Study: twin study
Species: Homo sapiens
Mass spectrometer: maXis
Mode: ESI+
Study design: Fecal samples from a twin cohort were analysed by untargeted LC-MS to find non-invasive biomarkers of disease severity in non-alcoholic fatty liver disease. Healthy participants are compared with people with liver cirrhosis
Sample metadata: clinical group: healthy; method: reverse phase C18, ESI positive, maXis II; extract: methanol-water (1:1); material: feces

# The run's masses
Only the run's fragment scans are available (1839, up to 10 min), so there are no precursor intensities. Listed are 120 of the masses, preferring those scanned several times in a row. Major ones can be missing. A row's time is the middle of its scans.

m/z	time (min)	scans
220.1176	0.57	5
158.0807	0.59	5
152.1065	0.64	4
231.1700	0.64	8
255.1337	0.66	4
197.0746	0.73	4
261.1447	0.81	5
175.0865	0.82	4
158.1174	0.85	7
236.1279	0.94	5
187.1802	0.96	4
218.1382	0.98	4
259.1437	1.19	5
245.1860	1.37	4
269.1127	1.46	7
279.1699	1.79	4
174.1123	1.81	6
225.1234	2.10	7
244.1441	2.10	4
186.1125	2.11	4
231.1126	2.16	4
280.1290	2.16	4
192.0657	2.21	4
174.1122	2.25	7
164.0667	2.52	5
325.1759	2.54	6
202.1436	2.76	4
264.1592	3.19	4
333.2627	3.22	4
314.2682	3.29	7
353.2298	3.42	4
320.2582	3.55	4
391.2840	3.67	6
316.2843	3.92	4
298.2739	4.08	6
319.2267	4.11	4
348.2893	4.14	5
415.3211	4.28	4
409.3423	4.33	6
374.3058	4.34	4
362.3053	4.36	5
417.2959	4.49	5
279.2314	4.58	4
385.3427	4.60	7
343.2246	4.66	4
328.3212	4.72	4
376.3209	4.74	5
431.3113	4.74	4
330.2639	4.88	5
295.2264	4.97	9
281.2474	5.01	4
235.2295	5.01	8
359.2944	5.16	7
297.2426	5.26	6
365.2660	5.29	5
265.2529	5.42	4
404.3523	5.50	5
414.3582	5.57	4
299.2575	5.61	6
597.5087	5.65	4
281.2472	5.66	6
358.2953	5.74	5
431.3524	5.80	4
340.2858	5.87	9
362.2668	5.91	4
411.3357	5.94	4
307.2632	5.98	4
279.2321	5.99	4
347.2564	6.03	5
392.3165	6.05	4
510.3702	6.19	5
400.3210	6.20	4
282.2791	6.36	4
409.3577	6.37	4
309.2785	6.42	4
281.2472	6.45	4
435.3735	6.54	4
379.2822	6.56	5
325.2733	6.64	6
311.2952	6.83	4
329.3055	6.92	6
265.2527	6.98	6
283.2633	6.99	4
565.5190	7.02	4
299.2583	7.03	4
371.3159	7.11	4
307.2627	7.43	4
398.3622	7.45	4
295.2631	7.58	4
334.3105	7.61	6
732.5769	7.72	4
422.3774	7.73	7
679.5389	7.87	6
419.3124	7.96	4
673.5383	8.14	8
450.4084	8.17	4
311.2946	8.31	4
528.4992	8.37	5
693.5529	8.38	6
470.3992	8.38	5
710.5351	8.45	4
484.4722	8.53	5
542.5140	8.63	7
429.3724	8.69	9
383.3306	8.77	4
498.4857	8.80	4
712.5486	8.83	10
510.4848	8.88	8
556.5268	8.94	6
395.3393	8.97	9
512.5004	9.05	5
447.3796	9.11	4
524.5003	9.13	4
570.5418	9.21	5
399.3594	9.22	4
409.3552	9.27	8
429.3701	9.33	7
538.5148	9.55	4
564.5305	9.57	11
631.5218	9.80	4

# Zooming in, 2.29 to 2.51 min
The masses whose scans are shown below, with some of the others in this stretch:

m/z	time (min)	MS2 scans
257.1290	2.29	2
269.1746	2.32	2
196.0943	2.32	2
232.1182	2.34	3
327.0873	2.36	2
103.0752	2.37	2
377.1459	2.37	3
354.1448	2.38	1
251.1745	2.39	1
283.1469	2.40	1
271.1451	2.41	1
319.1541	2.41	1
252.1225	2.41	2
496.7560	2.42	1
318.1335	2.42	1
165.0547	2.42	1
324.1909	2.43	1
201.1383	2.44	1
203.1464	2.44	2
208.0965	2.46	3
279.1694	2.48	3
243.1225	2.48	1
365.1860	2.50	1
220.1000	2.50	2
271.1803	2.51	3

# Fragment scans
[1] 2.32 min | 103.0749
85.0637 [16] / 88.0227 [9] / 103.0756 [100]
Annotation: Ion formula probably C5H11O2+. This scan alone may not settle the call. Confidence 0.88.
Structure candidates for C5H10O2 [M+H]+, most likely first: 3-methoxycyclobutan-1-ol, COC1CC(O)C1: 0.06 | Methyl butyrate, CCCC(=O)OC: 0.05 | isovalerate, CC(C)CC(=O)O: 0.04 | 3,3-dimethylcyclopropane-1,2-diol, CC1(C)C(O)C1O (in silico): 0.03 | other: 0.82
Peaks: 85.0637: C5H9O+ loss of H2O | 103.0756: precursor

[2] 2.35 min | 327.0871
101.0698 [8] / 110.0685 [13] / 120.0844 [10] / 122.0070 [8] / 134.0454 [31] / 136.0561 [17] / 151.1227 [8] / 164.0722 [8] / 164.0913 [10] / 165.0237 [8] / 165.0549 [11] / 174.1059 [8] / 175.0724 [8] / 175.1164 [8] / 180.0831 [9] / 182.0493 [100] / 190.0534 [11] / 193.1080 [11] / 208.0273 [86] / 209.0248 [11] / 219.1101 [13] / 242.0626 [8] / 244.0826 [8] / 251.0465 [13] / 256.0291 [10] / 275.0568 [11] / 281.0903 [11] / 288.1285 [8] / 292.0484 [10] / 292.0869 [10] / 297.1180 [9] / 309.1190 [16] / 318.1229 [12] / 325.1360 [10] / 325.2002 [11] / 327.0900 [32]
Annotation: Ion formula probably C11H15N6O4S+. Confidence 0.58.
Structure candidates for C11H14N6O4S [M+H]+, most likely first: CSc1nc(NC(=O)NC(C(=O)O)C(C)O)c2[nH]cnc2n1: 0.39 | other: 0.61
Peaks: 101.0698: C4H9N2O+ | 151.1227: C9H15N2+ | 175.0724: C7H7N6+ | 182.0493: C6H8N5S+ | 190.0534: C7H12NO3S+ | 193.1080: C9H13N4O+ | 208.0273: C7H6N5OS+ | 219.1101: C10H13N5O+• | 244.0826: C11H10N5O2+ | 256.0291: C11H6N5OS+ | 275.0568: C7H11N6O4S+ loss of C4H4 | 292.0484: C11H10N5O3S+ loss of H2O + NH3 | 327.0900: precursor

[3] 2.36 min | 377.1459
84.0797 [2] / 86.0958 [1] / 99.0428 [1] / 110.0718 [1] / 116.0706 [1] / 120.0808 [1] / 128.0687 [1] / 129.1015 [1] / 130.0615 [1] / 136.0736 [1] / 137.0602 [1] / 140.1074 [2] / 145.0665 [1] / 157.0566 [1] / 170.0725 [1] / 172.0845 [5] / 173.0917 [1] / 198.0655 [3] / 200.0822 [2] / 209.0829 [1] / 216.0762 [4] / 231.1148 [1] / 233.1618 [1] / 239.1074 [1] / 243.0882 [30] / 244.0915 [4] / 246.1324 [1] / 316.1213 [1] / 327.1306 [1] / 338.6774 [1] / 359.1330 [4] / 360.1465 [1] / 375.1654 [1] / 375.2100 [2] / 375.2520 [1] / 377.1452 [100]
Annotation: [M+H]+ of C17H20N4O6. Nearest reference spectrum Riboflavin, Cc1cc2nc3c(=O)[nH]c(=O)nc-3n(CC(O)C(O)C(O)CO)c2cc1C; the fit is partial, so an isomer is as likely. Compound class: Organoheterocyclic compounds > Pteridines and derivatives.
Peaks: 198.0655: C11H8N3O+ | 200.0822: C11H10N3O+ | 243.0882: C12H11N4O2+ | 359.1330: C17H19N4O5+ loss of H2O | 377.1452: precursor

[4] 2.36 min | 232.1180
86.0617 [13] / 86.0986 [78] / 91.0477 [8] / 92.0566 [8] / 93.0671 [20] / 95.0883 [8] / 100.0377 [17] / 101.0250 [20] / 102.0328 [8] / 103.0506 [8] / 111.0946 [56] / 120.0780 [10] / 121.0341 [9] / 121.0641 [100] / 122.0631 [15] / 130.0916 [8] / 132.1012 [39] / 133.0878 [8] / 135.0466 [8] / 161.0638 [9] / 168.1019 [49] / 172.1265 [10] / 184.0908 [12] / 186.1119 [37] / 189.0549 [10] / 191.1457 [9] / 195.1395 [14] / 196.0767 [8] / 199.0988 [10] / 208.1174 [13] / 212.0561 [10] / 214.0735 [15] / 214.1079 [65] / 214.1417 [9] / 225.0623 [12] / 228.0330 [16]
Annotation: [M+H]+ of C10H17NO5; a weak lead is 2-(3-carboxypropanoylamino)-3-methylpentanoic acid, CCC(C)C(NC(=O)CCC(=O)O)C(=O)O or something close to it. Confidence 0.58. Likely class: Carboxylic acids and derivatives.
Structure candidates for C10H17NO5 [M+H]+, most likely first: 2-(3-carboxypropanoylamino)-3-methylpentanoic acid, CCC(C)C(NC(=O)CCC(=O)O)C(=O)O: 0.45 | N-succinyl-leucine, CC(C)CC(NC(=O)CCC(=O)O)C(=O)O: 0.22 | other: 0.33
Peaks: 102.0328: C7H4N+ | 121.0641: C8H9O+ | 132.1012: C6H14NO2+ | 168.1019: C9H14NO2+ loss of CH2O2 + H2O | 186.1119: C9H16NO3+ loss of CH2O2 | 214.1079: C10H16NO4+ loss of H2O

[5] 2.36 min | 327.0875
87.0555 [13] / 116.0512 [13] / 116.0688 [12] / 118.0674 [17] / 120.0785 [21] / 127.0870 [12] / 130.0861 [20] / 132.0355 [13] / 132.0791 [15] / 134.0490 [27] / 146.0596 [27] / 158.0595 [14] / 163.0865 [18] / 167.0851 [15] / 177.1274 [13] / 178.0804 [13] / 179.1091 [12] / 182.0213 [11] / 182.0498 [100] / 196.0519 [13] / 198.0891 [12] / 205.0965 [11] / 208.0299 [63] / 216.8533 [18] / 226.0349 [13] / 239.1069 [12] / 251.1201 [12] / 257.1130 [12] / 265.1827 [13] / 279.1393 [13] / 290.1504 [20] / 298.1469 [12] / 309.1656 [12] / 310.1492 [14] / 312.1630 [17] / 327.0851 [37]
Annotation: C11H15N6O4S+; most likely C11H14N6O4S as [M+H]+. No structure assigned. Confidence 0.74.
Structure candidates for C11H14N6O4S [M+H]+, most likely first: CSc1nc(NC(=O)NC(C(=O)O)C(C)O)c2[nH]cnc2n1: 0.49 | other: 0.51
Peaks: 87.0555: C3H7N2O+ | 118.0674: C5H12NS+ | 127.0870: C6H11N2O+ | 130.0861: C6H12NO2+ | 163.0865: C9H11N2O+ | 182.0498: C6H8N5S+ | 205.0965: C9H11N5O+• | 208.0299: C9H8N2O2S+• | 239.1069: C9H15N6S+ loss of C2O4 | 327.0851: precursor

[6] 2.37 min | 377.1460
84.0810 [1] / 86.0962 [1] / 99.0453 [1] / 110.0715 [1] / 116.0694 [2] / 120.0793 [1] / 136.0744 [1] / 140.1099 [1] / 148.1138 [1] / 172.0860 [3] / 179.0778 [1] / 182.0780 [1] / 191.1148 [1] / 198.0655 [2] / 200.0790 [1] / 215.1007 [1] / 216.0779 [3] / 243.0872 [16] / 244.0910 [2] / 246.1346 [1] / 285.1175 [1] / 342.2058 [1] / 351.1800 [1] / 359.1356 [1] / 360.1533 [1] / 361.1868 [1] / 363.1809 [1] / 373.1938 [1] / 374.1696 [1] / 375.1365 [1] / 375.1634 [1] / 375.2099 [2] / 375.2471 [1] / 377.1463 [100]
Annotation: Likely Riboflavin, Cc1cc2nc3c(=O)[nH]c(=O)nc-3n(CC(O)C(O)C(O)CO)c2cc1C (C17H20N4O6, [M+H]+). Confidence 0.89. Likely class: Pteridines and derivatives.
Structure candidates for C17H20N4O6 [M+H]+, most likely first: Riboflavin, Cc1cc2nc3c(=O)[nH]c(=O)nc-3n(CC(O)C(O)C(O)CO)c2cc1C: 0.89 | other: 0.11
Peaks: 86.0962: C5H12N+ | 172.0860: C10H10N3+ | 198.0655: C11H8N3O+ | 215.1007: C9H15N2O4+ | 216.0779: C13H12O3+• | 359.1356: C17H19N4O5+ loss of H2O | 377.1463: precursor

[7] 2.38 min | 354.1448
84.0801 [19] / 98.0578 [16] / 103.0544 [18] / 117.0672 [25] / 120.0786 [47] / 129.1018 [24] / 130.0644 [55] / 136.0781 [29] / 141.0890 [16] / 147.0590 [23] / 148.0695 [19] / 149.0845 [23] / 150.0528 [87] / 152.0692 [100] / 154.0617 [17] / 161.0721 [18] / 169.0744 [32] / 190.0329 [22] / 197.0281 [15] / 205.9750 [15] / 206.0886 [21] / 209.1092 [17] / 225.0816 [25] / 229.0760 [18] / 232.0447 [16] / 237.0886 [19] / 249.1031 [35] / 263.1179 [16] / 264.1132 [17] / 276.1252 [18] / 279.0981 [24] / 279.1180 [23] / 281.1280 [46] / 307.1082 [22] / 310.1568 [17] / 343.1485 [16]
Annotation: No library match. No confident formula. By mass alone: 130.0644 C9H8N+, 103.0544 C8H7+, 84.0801 C5H10N+.

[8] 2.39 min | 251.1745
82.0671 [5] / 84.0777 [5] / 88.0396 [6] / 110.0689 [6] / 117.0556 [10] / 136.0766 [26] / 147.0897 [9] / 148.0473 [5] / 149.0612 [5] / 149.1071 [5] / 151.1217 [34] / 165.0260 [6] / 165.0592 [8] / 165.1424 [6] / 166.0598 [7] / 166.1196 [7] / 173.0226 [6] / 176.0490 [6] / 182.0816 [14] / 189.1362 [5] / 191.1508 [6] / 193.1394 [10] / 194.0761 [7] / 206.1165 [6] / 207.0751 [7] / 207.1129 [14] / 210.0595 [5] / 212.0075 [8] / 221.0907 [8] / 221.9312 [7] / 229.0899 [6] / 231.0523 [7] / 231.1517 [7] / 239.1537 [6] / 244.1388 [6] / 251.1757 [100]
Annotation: Ion formula probably C14H23N2O2+.

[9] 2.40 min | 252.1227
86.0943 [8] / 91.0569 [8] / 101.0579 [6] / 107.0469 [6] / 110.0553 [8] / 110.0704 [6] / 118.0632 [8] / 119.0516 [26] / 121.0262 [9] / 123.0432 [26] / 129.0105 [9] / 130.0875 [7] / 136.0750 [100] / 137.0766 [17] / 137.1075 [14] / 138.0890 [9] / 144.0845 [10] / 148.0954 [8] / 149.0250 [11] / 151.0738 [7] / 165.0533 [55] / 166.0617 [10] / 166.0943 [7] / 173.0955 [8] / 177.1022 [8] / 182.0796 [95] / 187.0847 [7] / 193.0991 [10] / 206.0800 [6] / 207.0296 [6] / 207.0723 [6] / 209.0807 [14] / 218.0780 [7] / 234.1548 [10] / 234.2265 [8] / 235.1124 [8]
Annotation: C13H18NO4+; most likely C13H17NO4 as [M+H]+. No structure assigned. Confidence 0.82. Likely class: Carboxylic acids and derivatives.
Structure candidates for C13H17NO4 [M+H]+, most likely first: Tyr-C4:0, CCCC(=O)NC(Cc1ccc(O)cc1)C(=O)O: 0.45 | CC(C)C(=O)NC(Cc1ccc(O)cc1)C(=O)O: 0.09 | other: 0.46
Peaks: 123.0432: C7H7O2+ | 136.0750: C8H10NO+ | 148.0954: C6H14NO3+ | 165.0533: C9H9O3+ loss of C4H9NO | 173.0955: C12H13O+ loss of CH5NO3 | 182.0796: C9H12NO3+ loss of C4H6O | 206.0800: C11H12NO3+ loss of C2H6O | 209.0807: C11H13O4+ loss of C2H5N

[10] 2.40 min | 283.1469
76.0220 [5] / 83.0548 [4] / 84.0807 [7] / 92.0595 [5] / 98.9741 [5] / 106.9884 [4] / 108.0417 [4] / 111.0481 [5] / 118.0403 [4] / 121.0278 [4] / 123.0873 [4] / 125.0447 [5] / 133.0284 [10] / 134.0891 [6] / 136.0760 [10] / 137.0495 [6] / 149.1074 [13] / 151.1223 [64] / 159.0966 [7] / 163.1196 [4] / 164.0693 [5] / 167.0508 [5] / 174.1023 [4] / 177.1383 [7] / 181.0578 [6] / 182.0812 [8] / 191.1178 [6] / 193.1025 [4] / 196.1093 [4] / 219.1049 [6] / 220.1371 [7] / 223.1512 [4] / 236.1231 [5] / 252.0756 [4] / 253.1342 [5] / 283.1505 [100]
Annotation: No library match. Formula candidates: C14H23N2O2S+, score 0.15. By mass alone: 151.1223 C9H15N2+, 136.0760 C8H10NO+, 84.0807 C5H10N+.

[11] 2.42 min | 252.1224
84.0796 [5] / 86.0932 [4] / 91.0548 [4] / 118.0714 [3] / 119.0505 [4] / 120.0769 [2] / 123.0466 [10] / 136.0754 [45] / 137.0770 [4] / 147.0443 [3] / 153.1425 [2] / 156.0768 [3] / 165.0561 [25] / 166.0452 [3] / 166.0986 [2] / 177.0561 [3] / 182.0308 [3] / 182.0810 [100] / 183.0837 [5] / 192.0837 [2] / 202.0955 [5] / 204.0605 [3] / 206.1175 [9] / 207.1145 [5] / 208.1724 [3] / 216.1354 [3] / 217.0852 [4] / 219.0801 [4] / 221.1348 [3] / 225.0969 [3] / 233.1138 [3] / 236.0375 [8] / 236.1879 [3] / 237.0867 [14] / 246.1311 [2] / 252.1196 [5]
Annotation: Tentatively Tyr-C4:0, CCCC(=O)NC(Cc1ccc(O)cc1)C(=O)O (C13H17NO4, [M+H]+). Confidence 0.54. Likely class: Carboxylic acids and derivatives.
Structure candidates for C13H17NO4 [M+H]+, most likely first: Tyr-C4:0, CCCC(=O)NC(Cc1ccc(O)cc1)C(=O)O: 0.54 | CC(C)C(=O)NC(Cc1ccc(O)cc1)C(=O)O: 0.06 | other: 0.40
Peaks: 84.0796: C5H10N+ | 91.0548: C7H7+ | 136.0754: C8H10NO+ | 165.0561: C12H7N+• | 182.0810: C9H12NO3+ loss of C4H6O | 206.1175: C12H16NO2+ loss of CH2O2 | 252.1196: precursor

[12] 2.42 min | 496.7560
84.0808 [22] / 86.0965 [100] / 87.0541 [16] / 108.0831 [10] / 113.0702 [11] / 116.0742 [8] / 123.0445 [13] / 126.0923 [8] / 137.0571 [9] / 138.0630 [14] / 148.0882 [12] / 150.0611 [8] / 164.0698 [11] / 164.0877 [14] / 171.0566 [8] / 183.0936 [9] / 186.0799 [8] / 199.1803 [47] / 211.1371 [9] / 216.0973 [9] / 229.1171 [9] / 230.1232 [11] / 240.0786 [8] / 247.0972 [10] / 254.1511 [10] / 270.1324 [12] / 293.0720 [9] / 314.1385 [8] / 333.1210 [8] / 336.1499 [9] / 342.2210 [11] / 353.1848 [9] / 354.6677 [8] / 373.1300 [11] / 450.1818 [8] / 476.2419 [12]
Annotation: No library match. No confident formula. By mass alone: 123.0445 C7H7O2+, 113.0702 C5H9N2O+, 87.0541 C3H7N2O+, 86.0965 C5H12N+, 84.0808 C5H10N+.

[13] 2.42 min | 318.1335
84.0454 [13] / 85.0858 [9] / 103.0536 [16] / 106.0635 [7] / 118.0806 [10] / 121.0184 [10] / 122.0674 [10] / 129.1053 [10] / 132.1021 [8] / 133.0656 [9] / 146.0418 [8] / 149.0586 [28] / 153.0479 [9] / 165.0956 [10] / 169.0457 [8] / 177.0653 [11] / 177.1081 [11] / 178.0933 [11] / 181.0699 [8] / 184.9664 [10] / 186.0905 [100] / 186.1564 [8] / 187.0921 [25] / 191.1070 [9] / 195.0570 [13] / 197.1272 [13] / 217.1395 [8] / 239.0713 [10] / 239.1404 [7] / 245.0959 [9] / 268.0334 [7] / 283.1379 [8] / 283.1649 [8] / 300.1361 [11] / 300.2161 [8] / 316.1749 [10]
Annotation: C17H20NO5+; most likely C17H19NO5 as [M+H]+. No structure assigned.

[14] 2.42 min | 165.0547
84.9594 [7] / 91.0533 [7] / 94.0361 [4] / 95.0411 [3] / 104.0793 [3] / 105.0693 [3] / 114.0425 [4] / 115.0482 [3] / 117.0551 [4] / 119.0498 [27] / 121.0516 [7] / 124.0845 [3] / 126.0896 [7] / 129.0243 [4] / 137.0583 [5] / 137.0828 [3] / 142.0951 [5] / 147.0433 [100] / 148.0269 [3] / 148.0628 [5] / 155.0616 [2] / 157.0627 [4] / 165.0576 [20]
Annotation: Ion formula C9H9O3+; adduct and structure open. Confidence 0.98. Likely class: Cinnamic acids and derivatives. This scan alone may not settle the call.
Peaks: 91.0533: C7H7+ loss of C2H2O3 | 119.0498: C8H7O+ loss of CH2O2 | 137.0583: C8H9O2+ loss of CO | 147.0433: C9H7O2+ loss of H2O

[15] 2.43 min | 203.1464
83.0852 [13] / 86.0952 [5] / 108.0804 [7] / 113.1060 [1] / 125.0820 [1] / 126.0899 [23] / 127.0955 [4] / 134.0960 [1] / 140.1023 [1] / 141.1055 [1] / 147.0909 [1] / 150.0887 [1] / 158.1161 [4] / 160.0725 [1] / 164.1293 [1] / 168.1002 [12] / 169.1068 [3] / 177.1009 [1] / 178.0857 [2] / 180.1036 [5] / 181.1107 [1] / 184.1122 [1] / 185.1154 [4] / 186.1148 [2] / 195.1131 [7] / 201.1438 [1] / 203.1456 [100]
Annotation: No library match. No confident formula. By mass alone: 83.0852 C6H11+.

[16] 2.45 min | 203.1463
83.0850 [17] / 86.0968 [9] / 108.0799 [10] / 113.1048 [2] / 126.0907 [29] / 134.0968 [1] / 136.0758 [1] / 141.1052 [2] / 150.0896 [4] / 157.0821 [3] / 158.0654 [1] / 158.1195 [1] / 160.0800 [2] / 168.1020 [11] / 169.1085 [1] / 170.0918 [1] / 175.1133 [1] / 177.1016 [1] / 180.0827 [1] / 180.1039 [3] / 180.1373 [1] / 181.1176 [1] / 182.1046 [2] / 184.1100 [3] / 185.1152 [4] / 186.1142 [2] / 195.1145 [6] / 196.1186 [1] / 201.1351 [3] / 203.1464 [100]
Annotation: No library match. No confident formula. By mass alone: 83.0850 C6H11+.

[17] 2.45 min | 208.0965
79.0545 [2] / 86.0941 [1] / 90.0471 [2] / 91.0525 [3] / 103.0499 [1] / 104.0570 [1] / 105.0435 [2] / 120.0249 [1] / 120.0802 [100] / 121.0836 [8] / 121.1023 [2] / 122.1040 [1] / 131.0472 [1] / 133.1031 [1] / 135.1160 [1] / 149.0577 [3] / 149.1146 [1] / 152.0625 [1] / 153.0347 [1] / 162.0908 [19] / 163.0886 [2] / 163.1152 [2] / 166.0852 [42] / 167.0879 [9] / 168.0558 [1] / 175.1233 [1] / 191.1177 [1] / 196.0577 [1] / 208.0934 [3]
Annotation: Putatively N-acetylphenylalanine (C11H13NO3, [M+H]+): CC(=O)NC(Cc1ccccc1)C(=O)O. Belongs to Organic acids and derivatives / Carboxylic acids and derivatives.
Peaks: 120.0802: C8H10N+ phenylalanine immonium | 162.0908: C10H12NO+ loss of CH2O2 | 166.0852: C9H12NO2+ loss of C2H2O

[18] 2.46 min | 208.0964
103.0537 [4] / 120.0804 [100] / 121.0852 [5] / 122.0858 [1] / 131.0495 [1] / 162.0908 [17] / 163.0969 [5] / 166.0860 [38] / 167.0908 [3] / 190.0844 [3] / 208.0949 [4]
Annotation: C11H13NO3, seen as [M+H]+. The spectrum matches N-acetylphenylalanine, CC(=O)NC(Cc1ccccc1)C(=O)O (MSI level 2). (Organic acids and derivatives / Carboxylic acids and derivatives).
Peaks: 103.0537: C8H7+ | 120.0804: C8H10N+ phenylalanine immonium | 131.0495: C9H7O+ loss of C2H7NO2 | 162.0908: C10H12NO+ loss of CH2O2 | 166.0860: C9H12NO2+ loss of C2H2O | 208.0949: precursor

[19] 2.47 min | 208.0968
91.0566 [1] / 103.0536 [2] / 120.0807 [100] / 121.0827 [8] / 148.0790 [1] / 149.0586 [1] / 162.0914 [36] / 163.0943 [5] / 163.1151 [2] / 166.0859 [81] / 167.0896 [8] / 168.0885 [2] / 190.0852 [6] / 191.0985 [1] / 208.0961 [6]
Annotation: Neutral formula C11H13NO3 ([M+H]+); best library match N-acetylphenylalanine, SMILES CC(=O)NC(Cc1ccccc1)C(=O)O. Class: Organic acids and derivatives > Carboxylic acids and derivatives.
Peaks: 103.0536: C8H7+ | 120.0807: C8H10N+ phenylalanine immonium | 149.0586: C9H9O2+ loss of C2H5NO | 162.0914: C10H12NO+ loss of CH2O2 | 166.0859: C9H12NO2+ loss of C2H2O | 190.0852: C11H12NO2+ loss of H2O | 208.0961: precursor

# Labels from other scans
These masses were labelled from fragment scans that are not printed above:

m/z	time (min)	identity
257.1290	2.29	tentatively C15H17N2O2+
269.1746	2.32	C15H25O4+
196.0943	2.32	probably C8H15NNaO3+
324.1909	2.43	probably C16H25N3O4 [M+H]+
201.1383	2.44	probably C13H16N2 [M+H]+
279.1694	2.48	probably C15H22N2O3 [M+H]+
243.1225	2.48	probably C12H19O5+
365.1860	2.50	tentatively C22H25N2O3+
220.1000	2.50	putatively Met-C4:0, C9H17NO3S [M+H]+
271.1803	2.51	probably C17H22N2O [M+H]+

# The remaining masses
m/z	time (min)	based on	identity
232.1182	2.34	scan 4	tentatively 2-(3-carboxypropanoylamino)-3-methylpentanoic acid or an isomer, C10H17NO5 [M+H]+
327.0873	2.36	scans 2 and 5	probably C11H14N6O4S [M+H]+
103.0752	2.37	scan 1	tentatively C5H11O2+
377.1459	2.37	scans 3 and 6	likely Riboflavin, C17H20N4O6 [M+H]+
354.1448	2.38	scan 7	unassigned
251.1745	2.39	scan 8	tentatively C14H23N2O2+
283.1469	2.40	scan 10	unassigned
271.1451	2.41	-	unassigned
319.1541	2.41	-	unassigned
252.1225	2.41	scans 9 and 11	tentatively Tyr-C4:0, C13H17NO4 [M+H]+
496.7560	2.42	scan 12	unassigned
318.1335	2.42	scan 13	probably C17H19NO5 [M+H]+
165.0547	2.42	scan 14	probably C9H9O3+
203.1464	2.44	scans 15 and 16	unassigned
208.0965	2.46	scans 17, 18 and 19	putatively N-acetylphenylalanine, C11H13NO3 [M+H]+